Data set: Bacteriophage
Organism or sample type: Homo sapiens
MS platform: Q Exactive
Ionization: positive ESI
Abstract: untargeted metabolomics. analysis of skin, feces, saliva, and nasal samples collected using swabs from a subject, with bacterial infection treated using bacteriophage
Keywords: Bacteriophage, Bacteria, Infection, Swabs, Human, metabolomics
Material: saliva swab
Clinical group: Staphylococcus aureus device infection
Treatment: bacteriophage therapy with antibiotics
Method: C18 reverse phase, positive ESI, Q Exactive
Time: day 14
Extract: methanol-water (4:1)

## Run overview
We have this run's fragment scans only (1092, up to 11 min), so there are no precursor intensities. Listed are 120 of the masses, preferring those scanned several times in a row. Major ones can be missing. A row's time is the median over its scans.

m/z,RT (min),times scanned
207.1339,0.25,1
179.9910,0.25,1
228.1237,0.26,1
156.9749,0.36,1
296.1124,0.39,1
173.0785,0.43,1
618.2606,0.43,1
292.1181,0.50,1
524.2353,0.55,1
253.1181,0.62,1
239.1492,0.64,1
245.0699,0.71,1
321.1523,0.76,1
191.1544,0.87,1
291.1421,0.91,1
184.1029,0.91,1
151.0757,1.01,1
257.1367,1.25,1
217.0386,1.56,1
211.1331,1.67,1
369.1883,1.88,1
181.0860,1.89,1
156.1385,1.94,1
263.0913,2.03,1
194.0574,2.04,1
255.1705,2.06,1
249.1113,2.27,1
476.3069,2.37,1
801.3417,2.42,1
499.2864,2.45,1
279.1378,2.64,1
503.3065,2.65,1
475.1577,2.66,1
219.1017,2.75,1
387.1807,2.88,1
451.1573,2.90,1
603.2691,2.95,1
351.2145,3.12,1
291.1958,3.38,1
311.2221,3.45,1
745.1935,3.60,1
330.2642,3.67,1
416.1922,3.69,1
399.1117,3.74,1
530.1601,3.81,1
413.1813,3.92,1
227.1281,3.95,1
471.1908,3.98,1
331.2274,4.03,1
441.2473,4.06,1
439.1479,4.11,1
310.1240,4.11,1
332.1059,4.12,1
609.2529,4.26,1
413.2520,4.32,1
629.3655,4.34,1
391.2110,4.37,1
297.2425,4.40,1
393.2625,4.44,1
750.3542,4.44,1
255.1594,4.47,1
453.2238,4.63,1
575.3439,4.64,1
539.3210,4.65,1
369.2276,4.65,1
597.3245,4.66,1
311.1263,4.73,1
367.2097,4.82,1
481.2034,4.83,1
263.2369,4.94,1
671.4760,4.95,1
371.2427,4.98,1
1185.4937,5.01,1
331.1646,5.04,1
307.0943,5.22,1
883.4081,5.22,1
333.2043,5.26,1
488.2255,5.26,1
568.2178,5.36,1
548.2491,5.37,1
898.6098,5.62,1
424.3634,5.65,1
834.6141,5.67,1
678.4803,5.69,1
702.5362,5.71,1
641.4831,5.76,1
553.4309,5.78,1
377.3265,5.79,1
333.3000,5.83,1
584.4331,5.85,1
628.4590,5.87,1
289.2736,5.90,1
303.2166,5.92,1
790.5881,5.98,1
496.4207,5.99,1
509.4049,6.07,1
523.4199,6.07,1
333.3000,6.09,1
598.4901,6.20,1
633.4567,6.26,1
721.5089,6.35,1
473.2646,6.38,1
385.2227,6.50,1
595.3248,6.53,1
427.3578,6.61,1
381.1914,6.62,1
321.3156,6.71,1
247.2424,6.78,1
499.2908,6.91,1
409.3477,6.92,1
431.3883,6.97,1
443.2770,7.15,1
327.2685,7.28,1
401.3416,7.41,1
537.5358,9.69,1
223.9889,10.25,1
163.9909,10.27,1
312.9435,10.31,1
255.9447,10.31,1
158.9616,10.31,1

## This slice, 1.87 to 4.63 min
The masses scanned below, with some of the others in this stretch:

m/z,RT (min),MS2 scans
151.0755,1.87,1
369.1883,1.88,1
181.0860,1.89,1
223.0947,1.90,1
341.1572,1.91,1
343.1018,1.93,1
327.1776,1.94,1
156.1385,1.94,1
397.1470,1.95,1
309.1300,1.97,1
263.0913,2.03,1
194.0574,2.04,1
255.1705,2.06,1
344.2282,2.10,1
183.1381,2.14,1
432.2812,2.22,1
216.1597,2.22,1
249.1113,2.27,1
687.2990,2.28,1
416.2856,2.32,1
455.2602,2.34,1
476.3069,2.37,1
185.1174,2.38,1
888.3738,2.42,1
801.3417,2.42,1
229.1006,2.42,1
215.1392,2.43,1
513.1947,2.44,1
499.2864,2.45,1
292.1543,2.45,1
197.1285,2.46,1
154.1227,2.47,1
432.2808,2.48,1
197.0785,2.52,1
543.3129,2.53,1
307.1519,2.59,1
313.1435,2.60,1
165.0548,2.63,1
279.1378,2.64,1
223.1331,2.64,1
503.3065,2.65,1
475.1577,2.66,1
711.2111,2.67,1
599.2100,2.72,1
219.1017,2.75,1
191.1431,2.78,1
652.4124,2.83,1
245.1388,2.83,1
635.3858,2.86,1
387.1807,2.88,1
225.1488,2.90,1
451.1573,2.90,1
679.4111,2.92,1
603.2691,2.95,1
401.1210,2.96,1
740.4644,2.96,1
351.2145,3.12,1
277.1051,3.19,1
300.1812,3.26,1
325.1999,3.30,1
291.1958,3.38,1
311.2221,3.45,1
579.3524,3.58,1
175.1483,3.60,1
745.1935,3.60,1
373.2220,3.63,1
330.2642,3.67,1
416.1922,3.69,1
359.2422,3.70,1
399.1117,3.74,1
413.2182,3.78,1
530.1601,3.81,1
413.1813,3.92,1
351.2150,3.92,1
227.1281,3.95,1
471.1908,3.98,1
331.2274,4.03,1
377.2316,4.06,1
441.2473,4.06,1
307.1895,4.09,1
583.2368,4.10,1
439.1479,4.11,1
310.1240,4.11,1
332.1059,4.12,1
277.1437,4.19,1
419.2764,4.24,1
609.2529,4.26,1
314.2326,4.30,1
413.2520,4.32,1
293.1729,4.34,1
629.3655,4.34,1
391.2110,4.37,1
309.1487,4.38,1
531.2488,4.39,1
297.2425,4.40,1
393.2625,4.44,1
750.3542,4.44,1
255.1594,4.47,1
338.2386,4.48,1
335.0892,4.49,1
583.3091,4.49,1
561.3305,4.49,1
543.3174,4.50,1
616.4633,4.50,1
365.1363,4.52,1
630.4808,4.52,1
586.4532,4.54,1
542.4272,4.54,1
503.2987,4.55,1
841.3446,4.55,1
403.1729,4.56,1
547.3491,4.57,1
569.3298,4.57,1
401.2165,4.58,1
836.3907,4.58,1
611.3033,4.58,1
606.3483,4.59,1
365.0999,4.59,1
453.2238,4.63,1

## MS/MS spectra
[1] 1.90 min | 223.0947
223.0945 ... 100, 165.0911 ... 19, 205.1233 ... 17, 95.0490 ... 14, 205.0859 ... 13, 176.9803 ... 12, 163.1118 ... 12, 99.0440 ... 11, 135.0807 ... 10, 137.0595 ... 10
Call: By mass alone: 163.1118 C11H15O+, 99.0440 C5H7O2+, 95.0490 C6H7O+.

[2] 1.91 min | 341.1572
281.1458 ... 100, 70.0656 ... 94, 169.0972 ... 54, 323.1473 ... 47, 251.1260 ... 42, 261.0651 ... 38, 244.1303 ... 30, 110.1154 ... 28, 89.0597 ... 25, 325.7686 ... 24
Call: Neutral losses: H2O to 323.1473. By mass alone: 169.0972 C8H13N2O2+, 89.0597 C4H9O2+, 70.0656 C4H8N+.

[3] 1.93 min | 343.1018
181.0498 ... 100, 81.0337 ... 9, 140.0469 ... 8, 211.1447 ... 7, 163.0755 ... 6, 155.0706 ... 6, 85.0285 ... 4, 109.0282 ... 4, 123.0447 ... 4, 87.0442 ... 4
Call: Neutral losses: C6H10O5 to 181.0498. Assigned ions: 181.0498 C9H9O4+, 163.0755 C10H11O2+, 155.0706 C8H11O3+, 81.0337 C5H5O+. Tentatively COc1cc(C(=O)OCC2OC(O)C(O)C(O)C2O)cc(OC)c1O or a related isomer (C15H20O10, [M+H-H2O]+).

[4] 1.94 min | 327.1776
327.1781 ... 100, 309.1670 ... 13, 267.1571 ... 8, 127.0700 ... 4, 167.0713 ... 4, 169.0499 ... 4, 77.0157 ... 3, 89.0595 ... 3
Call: Fragments: 309.1670 C15H26NaO5+, 267.1571 C13H24NaO4+, 167.0713 C9H11O3+. Ion C15H28NaO6+, likely [M+Na]+ of C15H28O6; structure open.

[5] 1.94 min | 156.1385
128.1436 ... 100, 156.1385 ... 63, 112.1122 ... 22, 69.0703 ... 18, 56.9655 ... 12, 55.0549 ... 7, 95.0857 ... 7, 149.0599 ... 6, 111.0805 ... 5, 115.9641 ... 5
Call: Peaks explained: 128.1436 C8H18N+, 112.1122 C7H14N+. The ion is C9H18NO+.

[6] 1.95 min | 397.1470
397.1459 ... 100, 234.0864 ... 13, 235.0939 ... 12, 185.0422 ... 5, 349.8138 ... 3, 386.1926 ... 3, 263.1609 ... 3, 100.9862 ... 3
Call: Neutral losses: C6H10O5 to 235.0939. Tentatively Dihydrosyringin, COc1cc(CCCO)cc(OC)c1OC1OC(CO)C(O)C(O)C1O or a related isomer (C17H26O9, [M+Na]+).

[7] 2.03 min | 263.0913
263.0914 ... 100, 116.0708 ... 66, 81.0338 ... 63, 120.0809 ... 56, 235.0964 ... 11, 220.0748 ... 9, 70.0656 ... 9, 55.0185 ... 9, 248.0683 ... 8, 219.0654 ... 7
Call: Neutral losses: CO to 235.0964. By mass alone: 120.0809 C8H10N+, 116.0708 C5H10NO2+, 81.0338 C5H5O+, 70.0656 C4H8N+.

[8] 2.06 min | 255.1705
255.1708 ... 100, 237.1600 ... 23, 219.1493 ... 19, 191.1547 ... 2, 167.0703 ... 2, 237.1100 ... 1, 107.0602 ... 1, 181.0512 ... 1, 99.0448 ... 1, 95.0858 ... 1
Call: Peaks explained: 237.1600 C13H21N2O2+, 219.1493 C13H19N2O+, 191.1547 C12H19N2+, 167.0703 C9H11O3+, 107.0602 C6H7N2+. Ion C13H23N2O3+, likely [M+H]+ of C13H22N2O3; structure open.
Ranked candidates for C13H22N2O3 [M+H]+: O=C(O)CCCCCCCCC(O)c1cnc[nH]1 (in silico) 0.11 | not listed 0.89

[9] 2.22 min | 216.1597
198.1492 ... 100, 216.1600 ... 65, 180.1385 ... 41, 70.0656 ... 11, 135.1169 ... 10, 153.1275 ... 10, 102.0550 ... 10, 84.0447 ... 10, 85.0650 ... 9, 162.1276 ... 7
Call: Fragments: 198.1492 C11H20NO2+, 180.1385 C11H18NO+, 135.1169 C10H15+, 70.0656 C4H8N+. Ion C11H22NO3+, likely [M+H]+ of C11H21NO3; structure open.

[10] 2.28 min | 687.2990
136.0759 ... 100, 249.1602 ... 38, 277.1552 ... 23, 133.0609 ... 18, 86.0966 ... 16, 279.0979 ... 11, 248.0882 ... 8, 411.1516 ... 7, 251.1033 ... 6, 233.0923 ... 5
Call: Ion C32H43N6O11+, likely [M+H]+ of C32H42N6O11; structure open.

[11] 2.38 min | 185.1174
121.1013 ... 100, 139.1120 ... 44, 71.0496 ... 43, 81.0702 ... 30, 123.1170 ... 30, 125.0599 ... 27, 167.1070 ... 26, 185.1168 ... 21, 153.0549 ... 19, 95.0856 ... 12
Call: Fragments: 139.1120 C9H15O+, 125.0599 C7H9O2+, 123.1170 C9H15+, 121.1013 C9H13+, 81.0702 C6H9+, 71.0496 C4H7O+. The ion is C10H17O3+.

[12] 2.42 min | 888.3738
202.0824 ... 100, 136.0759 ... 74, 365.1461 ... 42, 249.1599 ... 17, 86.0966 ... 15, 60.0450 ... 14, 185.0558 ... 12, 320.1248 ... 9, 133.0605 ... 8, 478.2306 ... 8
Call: Assigned ions: 249.1599 C14H21N2O2+, 202.0824 C7H12N3O4+, 185.0558 C7H9N2O4+, 136.0759 C8H10NO+, 86.0966 C5H12N+, 60.0450 C2H6NO+. Ion C39H54N9O15+, likely [M+H]+ of C39H53N9O15; structure open.

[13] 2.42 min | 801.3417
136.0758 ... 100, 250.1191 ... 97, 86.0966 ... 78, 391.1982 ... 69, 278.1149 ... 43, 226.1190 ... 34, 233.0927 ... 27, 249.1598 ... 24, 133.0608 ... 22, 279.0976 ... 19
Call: Assigned ions: 278.1149 C14H12N7+, 250.1191 C12H16N3O3+, 136.0758 C8H10NO+, 86.0966 C5H12N+. Ion C36H49N8O13+, likely [M+H]+ of C36H48N8O13; structure open.

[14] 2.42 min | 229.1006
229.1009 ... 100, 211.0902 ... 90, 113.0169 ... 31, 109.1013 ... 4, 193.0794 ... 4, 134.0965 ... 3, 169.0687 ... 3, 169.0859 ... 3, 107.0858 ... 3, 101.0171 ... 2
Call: Ion C10H17N2O2S+, likely [M+H]+ of C10H16N2O2S; structure open.
Ranked candidates for C10H16N2O2S [M+H]+: Nc1nc(CCCCCCC(=O)O)cs1 (in silico) 0.12 | not listed 0.88

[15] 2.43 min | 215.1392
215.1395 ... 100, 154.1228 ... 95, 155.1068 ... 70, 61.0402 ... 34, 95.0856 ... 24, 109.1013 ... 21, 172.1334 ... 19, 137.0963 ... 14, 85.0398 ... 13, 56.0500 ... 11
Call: Neutral losses: HNCO to 172.1334. Assigned product ions: 155.1068 C9H15O2+, 154.1228 C9H16NO+, 109.1013 C8H13+, 95.0856 C7H11+. [M+H]+ of C10H18N2O3; best candidate, uncertain: Dethiobiotin, CC1NC(=O)NC1CCCCCC(=O)O.
Ranked candidates for C10H18N2O3 [M+H]+: Dethiobiotin, CC1NC(=O)NC1CCCCCC(=O)O 0.58 | not listed 0.42

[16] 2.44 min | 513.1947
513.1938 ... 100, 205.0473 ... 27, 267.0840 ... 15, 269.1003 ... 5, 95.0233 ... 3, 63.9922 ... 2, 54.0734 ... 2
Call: Formula candidates: C22H34NaO12+, score 0.59. Top candidate: [M+Na]+ of C22H34O12. Assuming C22H34NaO12+: assigned ions: 269.1003 C11H18NaO6+, 267.0840 C11H16NaO6+, 205.0473 C9H10NaO4+.

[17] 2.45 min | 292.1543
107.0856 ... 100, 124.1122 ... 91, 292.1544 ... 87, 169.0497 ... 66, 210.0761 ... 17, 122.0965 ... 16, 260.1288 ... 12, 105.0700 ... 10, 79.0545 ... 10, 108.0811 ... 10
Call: Peaks explained: 210.0761 C10H12NO4+, 169.0497 C8H9O4+, 124.1122 C8H14N+, 107.0856 C8H11+. The ion is C16H22NO4+.

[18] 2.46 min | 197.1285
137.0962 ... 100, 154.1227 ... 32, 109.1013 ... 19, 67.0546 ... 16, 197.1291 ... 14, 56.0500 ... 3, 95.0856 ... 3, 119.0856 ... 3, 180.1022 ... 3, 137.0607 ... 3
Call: Appears at about the same time as scan 15, and together they fit one molecule, C10H18N2O3, as [M+H]+ there and [M+H-H2O]+ here. So this ion is probably C10H17N2O2+.

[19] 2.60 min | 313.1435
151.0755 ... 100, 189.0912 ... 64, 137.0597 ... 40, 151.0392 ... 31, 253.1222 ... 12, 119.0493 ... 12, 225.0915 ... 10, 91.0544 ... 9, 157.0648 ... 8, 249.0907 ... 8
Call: The ion is C19H21O4+.

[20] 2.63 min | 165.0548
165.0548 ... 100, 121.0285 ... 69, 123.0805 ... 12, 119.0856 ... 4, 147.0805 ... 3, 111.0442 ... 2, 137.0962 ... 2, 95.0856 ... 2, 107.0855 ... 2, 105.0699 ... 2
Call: The ion is C9H9O3+.

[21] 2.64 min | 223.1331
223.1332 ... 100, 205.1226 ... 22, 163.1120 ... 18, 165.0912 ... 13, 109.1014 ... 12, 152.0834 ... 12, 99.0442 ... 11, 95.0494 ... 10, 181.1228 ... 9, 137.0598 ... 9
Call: Peaks explained: 205.1226 C13H17O2+, 165.0912 C10H13O2+, 163.1120 C11H15O+, 109.1014 C8H13+, 99.0442 C5H7O2+, 95.0494 C6H7O+. Ion C13H19O3+, likely [M+H]+ of C13H18O3; structure open.

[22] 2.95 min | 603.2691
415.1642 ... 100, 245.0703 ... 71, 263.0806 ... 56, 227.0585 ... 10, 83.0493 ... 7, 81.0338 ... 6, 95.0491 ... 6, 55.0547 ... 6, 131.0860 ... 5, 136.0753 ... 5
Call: By mass alone: 131.0860 C10H11+, 95.0491 C6H7O+, 83.0493 C5H7O+, 81.0338 C5H5O+, 55.0547 C4H7+.

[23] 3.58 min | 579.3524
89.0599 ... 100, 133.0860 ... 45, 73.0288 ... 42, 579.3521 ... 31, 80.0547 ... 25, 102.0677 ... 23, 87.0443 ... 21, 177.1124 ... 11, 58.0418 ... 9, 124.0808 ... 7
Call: Formula candidates: C32H51O9+, score 0.55. Top candidate: [M+H]+ of C32H50O9. Assuming C32H51O9+: assigned ions: 87.0443 C4H7O2+, 73.0288 C3H5O2+.

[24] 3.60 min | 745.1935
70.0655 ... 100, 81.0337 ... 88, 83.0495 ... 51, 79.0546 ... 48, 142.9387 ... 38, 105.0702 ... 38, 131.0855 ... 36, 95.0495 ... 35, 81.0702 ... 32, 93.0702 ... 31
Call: By mass alone: 105.0702 C8H9+, 83.0495 C5H7O+, 81.0337 C5H5O+, 79.0546 C6H7+, 70.0655 C4H8N+. Formula candidates: C30H37N2O20+, score 0.22.

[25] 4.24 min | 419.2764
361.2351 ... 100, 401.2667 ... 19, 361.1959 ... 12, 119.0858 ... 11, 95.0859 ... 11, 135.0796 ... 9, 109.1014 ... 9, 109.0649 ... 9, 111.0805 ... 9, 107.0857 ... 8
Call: Neutral losses: H2O to 401.2667. Fragments: 401.2667 C23H38NaO4+, 361.2351 C20H34NaO4+, 135.0796 C9H11O+, 119.0858 C9H11+, 109.1014 C8H13+, 95.0859 C7H11+. Ion C23H40NaO5+, likely [M+Na]+ of C23H40O5; structure open.
Ranked candidates for C23H40O5 [M+Na]+: CC1CCC2C3(C)COC(C)(C)OC3CCC2(C)C12CCC(CO)(CCO)O2 0.22 | CC(C)C12CCC3C4(C)CCCC(C)(CO)C4C(CO)C3(O)C1OC(C)(C)O2 0.05 | CC1(C)OCC(C2(C)CCC3C4(C)CCCC(C)(C)C4C(O)C(O)C3(C)O2)O1 0.05 | not listed 0.68

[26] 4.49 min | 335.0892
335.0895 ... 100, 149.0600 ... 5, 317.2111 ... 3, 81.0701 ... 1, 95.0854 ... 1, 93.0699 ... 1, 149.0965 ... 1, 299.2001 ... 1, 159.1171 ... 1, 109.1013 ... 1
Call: By mass alone: 149.0965 C10H13O+, 109.1013 C8H13+, 95.0854 C7H11+, 93.0699 C7H9+, 81.0701 C6H9+.

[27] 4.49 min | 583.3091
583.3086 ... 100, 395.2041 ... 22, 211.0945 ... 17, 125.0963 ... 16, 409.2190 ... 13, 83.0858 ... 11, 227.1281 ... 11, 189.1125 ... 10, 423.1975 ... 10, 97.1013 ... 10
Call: Assigned ions: 409.2190 C20H34NaO7+, 395.2041 C19H32NaO7+, 211.0945 C9H16NaO4+, 125.0963 C8H13O+. Tentative composition C28H48NaO11+.

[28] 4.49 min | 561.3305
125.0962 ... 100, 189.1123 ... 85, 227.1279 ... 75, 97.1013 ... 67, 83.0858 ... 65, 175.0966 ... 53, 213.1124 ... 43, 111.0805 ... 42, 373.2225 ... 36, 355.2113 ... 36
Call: By mass alone: 125.0962 C8H13O+, 111.0805 C7H11O+, 97.1013 C7H13+, 83.0858 C6H11+. Formula candidates: C32H46N2NaO5+, score 0.13.

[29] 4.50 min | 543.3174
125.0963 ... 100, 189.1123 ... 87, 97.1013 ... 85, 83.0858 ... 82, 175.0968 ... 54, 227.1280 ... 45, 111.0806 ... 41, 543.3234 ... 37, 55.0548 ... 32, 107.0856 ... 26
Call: Tentative composition C28H47O10+. This scan alone may not settle the call.

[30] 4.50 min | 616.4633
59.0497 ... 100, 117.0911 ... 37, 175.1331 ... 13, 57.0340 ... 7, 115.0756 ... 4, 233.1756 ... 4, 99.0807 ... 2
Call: Assigned ions: 175.1331 C9H19O3+, 117.0911 C6H13O2+, 59.0497 C3H7O+. [M+NH4]+ of C30H62O11, probably PPG (10), CC(O)COC(C)COC(C)COC(C)COC(C)COC(C)COC(C)COC(C)COC(C)COC(C)CO.
Ranked candidates for C30H62O11 [M+NH4]+: PPG (10), CC(O)COC(C)COC(C)COC(C)COC(C)COC(C)COC(C)COC(C)COC(C)COC(C)CO 0.81 | CC(O)COC(C)COC(C)COC(C)COC(C)COCC(C)OCC(C)OCC(C)OCC(C)OCC(C)O 0.06 | not listed 0.13

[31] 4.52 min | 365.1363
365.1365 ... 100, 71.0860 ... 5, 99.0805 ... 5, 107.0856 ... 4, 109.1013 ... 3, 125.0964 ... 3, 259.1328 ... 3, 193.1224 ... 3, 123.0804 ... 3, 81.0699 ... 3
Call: Tentative composition C20H22NaO5+. This scan alone may not settle the call.

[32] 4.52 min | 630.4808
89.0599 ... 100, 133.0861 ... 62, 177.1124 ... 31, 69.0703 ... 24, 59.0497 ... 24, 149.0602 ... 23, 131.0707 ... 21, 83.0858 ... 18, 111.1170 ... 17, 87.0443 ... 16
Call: Ion C31H68NO11+, likely [M+NH4]+ of C31H64O11; structure open.
Ranked candidates for C31H64O11 [M+NH4]+: CCCCCCCCCCCC(O)COCCOCCOCCOCCOCCOCCOCCOCCOCCO (in silico) 0.07 | CCCCCCCCCCCOCCOCCOCCOCCOCCOCCOCCOCCOCCOCCO 0.03 | not listed 0.90

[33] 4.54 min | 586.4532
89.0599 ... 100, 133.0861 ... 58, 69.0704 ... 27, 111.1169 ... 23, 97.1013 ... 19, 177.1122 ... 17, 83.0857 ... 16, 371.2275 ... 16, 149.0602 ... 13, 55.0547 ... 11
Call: Peaks explained: 133.0861 C6H13O3+, 89.0599 C4H9O2+, 69.0704 C5H9+. Ion C29H64NO10+, likely [M+NH4]+ of C29H60O10; structure open.
Ranked candidates for C29H60O10 [M+NH4]+: CCCCCCCCCCCC(O)COCCOCCOCCOCCOCCOCCOCCOCCO (in silico) 0.11 | CCCCCCCCCCCOCCOCCOCCOCCOCCOCCOCCOCCOCCO 0.05 | not listed 0.84

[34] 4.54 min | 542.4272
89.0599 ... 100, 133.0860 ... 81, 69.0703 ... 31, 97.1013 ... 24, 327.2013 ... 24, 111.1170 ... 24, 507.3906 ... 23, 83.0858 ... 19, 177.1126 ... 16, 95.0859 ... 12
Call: Neutral losses: H2O + NH3 to 507.3906. Peaks explained: 327.2013 C14H31O8+, 133.0860 C6H13O3+, 111.1170 C8H15+, 97.1013 C7H13+, 89.0599 C4H9O2+, 69.0703 C5H9+. Ion C27H60NO9+, likely [M+NH4]+ of C27H56O9; structure open. Likely class: Organooxygen compounds.
Ranked candidates for C27H56O9 [M+NH4]+: CCCCCCCCCCCC(O)COCCOCCOCCOCCOCCOCCOCCO (in silico) 0.09 | CCCCCCCCCCCCOCOCCOCCOCCOCCOCCOCCOCCO 0.05 | not listed 0.86

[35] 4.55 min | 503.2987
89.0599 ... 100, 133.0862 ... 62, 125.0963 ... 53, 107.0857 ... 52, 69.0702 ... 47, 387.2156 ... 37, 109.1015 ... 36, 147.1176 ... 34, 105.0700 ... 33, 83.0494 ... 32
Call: Tentative composition C27H44NaO7+. This scan alone may not settle the call.

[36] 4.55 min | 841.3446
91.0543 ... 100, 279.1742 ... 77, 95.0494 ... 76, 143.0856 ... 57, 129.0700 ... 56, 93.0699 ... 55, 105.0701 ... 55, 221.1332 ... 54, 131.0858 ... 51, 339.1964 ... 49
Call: By mass alone: 143.0856 C11H11+, 129.0700 C10H9+, 95.0494 C6H7O+, 93.0699 C7H9+, 91.0543 C7H7+.

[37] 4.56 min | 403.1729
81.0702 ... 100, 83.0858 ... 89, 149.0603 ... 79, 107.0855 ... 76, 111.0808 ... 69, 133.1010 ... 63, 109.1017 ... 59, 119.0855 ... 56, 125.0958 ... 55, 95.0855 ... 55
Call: Fragment formulas: 149.0603 C9H9O2+, 83.0858 C6H11+, 81.0702 C6H9+. Tentative composition C20H28NaO7+.

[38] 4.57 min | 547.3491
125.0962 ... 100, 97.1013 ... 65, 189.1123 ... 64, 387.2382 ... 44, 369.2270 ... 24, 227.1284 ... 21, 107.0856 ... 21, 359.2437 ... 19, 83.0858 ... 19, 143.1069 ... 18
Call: Assigned ions: 387.2382 C20H35O7+, 369.2270 C20H33O6+, 227.1284 C12H19O4+, 189.1123 C9H17O4+, 125.0962 C8H13O+, 97.1013 C7H13+. Ion C28H51O10+, likely [M+H]+ of C28H50O10; structure open.

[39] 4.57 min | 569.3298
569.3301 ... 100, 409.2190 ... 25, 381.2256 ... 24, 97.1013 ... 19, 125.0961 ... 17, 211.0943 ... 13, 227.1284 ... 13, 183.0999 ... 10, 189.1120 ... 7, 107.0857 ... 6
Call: Appears at about the same time as scan 38, and the two masses fit one molecule, C28H50O10, as [M+H]+ there and [M+Na]+ here. The ion is then C28H50NaO10+.

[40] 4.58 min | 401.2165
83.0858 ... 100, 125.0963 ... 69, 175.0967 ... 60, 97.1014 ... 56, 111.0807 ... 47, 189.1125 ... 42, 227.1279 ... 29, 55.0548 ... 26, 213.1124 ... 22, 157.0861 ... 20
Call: By mass alone: 157.0861 C8H13O3+, 125.0963 C8H13O+, 111.0807 C7H11O+, 97.1014 C7H13+, 83.0858 C6H11+. Formula candidates: C20H33O8+, score 0.78.

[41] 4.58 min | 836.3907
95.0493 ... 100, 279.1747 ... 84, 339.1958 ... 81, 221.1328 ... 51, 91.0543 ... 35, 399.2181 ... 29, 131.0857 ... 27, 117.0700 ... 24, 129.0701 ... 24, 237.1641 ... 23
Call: By mass alone: 131.0857 C10H11+, 129.0701 C10H9+, 117.0700 C9H9+, 95.0493 C6H7O+, 91.0543 C7H7+.

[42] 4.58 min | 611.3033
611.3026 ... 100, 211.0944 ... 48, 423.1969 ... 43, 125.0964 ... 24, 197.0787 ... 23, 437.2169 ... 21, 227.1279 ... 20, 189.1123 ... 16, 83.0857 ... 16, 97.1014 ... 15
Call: Tentative composition C29H48NaO12+.

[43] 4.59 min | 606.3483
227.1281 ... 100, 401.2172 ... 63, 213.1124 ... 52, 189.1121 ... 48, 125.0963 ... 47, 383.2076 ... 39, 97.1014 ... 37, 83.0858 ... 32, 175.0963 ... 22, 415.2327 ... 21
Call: Fragment formulas: 401.2172 C20H33O8+, 227.1281 C12H19O4+, 213.1124 C11H17O4+. Tentative composition C29H52NO12+.

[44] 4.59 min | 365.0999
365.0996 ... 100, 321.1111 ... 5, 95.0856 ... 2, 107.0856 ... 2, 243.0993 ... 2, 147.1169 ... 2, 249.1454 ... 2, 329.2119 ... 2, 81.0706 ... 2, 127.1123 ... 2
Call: Neutral losses: CO2 to 321.1111. Fragment formulas: 321.1111 C18H18NaO4+, 107.0856 C8H11+, 95.0856 C7H11+. Tentative composition C19H18NaO6+.

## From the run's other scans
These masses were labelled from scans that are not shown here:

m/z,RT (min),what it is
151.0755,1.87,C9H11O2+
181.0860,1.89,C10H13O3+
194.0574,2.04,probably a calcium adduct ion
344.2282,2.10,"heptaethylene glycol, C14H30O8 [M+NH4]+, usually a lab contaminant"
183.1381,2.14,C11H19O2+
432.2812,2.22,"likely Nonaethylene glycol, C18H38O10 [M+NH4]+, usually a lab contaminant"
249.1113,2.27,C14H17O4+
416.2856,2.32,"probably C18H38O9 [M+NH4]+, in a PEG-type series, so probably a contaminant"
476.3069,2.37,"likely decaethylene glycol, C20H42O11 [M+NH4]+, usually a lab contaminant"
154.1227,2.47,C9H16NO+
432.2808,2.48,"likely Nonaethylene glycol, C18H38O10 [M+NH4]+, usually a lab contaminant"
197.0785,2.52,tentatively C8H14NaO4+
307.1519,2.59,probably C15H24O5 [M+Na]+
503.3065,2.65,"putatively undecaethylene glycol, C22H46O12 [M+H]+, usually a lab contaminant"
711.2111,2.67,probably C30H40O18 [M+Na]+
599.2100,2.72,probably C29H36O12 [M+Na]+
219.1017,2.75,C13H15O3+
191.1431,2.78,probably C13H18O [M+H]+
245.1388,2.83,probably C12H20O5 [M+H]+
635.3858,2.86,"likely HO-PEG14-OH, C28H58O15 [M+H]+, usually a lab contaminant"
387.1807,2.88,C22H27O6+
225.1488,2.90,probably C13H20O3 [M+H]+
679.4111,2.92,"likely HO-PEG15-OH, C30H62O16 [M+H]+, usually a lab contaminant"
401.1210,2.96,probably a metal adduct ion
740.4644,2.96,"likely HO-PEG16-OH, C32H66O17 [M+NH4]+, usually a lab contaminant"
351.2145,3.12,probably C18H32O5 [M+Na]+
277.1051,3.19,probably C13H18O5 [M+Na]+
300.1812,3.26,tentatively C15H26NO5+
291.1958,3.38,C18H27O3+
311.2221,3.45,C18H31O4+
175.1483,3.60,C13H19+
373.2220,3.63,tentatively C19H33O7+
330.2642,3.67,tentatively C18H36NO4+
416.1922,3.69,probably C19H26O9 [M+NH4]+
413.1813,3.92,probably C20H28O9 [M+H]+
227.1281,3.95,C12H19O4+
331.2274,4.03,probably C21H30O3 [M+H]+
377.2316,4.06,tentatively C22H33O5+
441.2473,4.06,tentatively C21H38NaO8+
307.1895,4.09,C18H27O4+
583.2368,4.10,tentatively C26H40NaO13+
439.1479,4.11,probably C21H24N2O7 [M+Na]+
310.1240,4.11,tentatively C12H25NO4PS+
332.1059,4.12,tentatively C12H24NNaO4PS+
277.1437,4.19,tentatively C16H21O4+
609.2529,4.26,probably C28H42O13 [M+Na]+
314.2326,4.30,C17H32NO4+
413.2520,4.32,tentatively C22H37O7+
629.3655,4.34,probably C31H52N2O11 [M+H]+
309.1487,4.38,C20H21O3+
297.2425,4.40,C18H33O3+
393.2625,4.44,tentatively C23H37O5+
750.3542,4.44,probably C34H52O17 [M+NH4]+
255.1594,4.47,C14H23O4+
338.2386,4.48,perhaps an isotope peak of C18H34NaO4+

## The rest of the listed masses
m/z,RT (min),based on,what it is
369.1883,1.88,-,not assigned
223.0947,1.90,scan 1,not assigned
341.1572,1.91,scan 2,not assigned
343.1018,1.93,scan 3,"tentatively COc1cc(C(=O)OCC2OC(O)C(O)C(O)C2O)cc(OC)c1O or an isomer, C15H20O10 [M+H-H2O]+"
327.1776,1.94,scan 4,probably C15H28O6 [M+Na]+
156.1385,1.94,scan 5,C9H18NO+
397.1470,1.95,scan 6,"tentatively Dihydrosyringin or an isomer, C17H26O9 [M+Na]+"
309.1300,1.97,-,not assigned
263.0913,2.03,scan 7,not assigned
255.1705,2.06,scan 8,probably C13H22N2O3 [M+H]+
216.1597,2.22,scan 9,probably C11H21NO3 [M+H]+
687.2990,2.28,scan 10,probably C32H42N6O11 [M+H]+
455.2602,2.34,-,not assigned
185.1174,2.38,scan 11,C10H17O3+
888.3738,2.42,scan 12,probably C39H53N9O15 [M+H]+
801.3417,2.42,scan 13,probably C36H48N8O13 [M+H]+
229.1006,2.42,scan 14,probably C10H16N2O2S [M+H]+
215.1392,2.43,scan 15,"tentatively Dethiobiotin, C10H18N2O3 [M+H]+"
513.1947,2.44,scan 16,not assigned
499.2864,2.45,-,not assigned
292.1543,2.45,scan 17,C16H22NO4+
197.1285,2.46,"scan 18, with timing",probably [M+H-H2O]+ of the molecule that gives 215.1392 (tentatively Dethiobiotin)
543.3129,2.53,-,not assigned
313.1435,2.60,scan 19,C19H21O4+
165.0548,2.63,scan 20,C9H9O3+
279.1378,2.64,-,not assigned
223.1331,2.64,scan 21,probably C13H18O3 [M+H]+
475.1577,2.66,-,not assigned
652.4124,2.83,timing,"probably [M+NH4]+ of the molecule that gives 635.3858 (likely HO-PEG14-OH), usually a lab contaminant"
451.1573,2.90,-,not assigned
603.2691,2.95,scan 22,not assigned
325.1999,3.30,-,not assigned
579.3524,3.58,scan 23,not assigned
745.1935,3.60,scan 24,not assigned
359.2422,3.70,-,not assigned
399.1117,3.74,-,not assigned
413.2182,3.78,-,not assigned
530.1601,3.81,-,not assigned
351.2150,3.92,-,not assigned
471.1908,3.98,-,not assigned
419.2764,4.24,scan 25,probably C23H40O5 [M+Na]+
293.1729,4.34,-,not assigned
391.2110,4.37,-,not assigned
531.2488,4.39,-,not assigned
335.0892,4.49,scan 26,not assigned
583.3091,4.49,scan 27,tentatively C28H48NaO11+
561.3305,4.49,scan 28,not assigned
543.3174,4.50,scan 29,tentatively C28H47O10+
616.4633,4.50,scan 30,"likely PPG (10), C30H62O11 [M+NH4]+, usually a lab contaminant"
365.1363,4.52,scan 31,tentatively C20H22NaO5+
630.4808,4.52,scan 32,probably C31H64O11 [M+NH4]+
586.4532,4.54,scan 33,probably C29H60O10 [M+NH4]+
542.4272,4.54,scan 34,probably C27H56O9 [M+NH4]+
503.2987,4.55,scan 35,tentatively C27H44NaO7+
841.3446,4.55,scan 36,not assigned
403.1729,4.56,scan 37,tentatively C20H28NaO7+
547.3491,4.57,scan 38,probably C28H50O10 [M+H]+
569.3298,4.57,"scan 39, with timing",probably [M+Na]+ of the molecule that gives 547.3491 (C28H50O10)
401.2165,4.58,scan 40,not assigned
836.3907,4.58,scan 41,not assigned
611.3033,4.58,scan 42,tentatively C29H48NaO12+
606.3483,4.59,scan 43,tentatively C29H52NO12+
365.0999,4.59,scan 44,tentatively C19H18NaO6+
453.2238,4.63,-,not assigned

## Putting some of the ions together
- At 2.43 min, 2 masses probably come from one molecule, tentatively Dethiobiotin (C10H18N2O3): 215.1392 [M+H]+ and 197.1285 [M+H-H2O]+.
- At 2.86 min, 2 masses probably come from one molecule, likely HO-PEG14-OH (C28H58O15), usually a lab contaminant: 635.3858 [M+H]+ and 652.4124 [M+NH4]+.
- At 4.57 min, 2 masses probably come from one molecule, C28H50O10: 547.3491 [M+H]+ and 569.3298 [M+Na]+.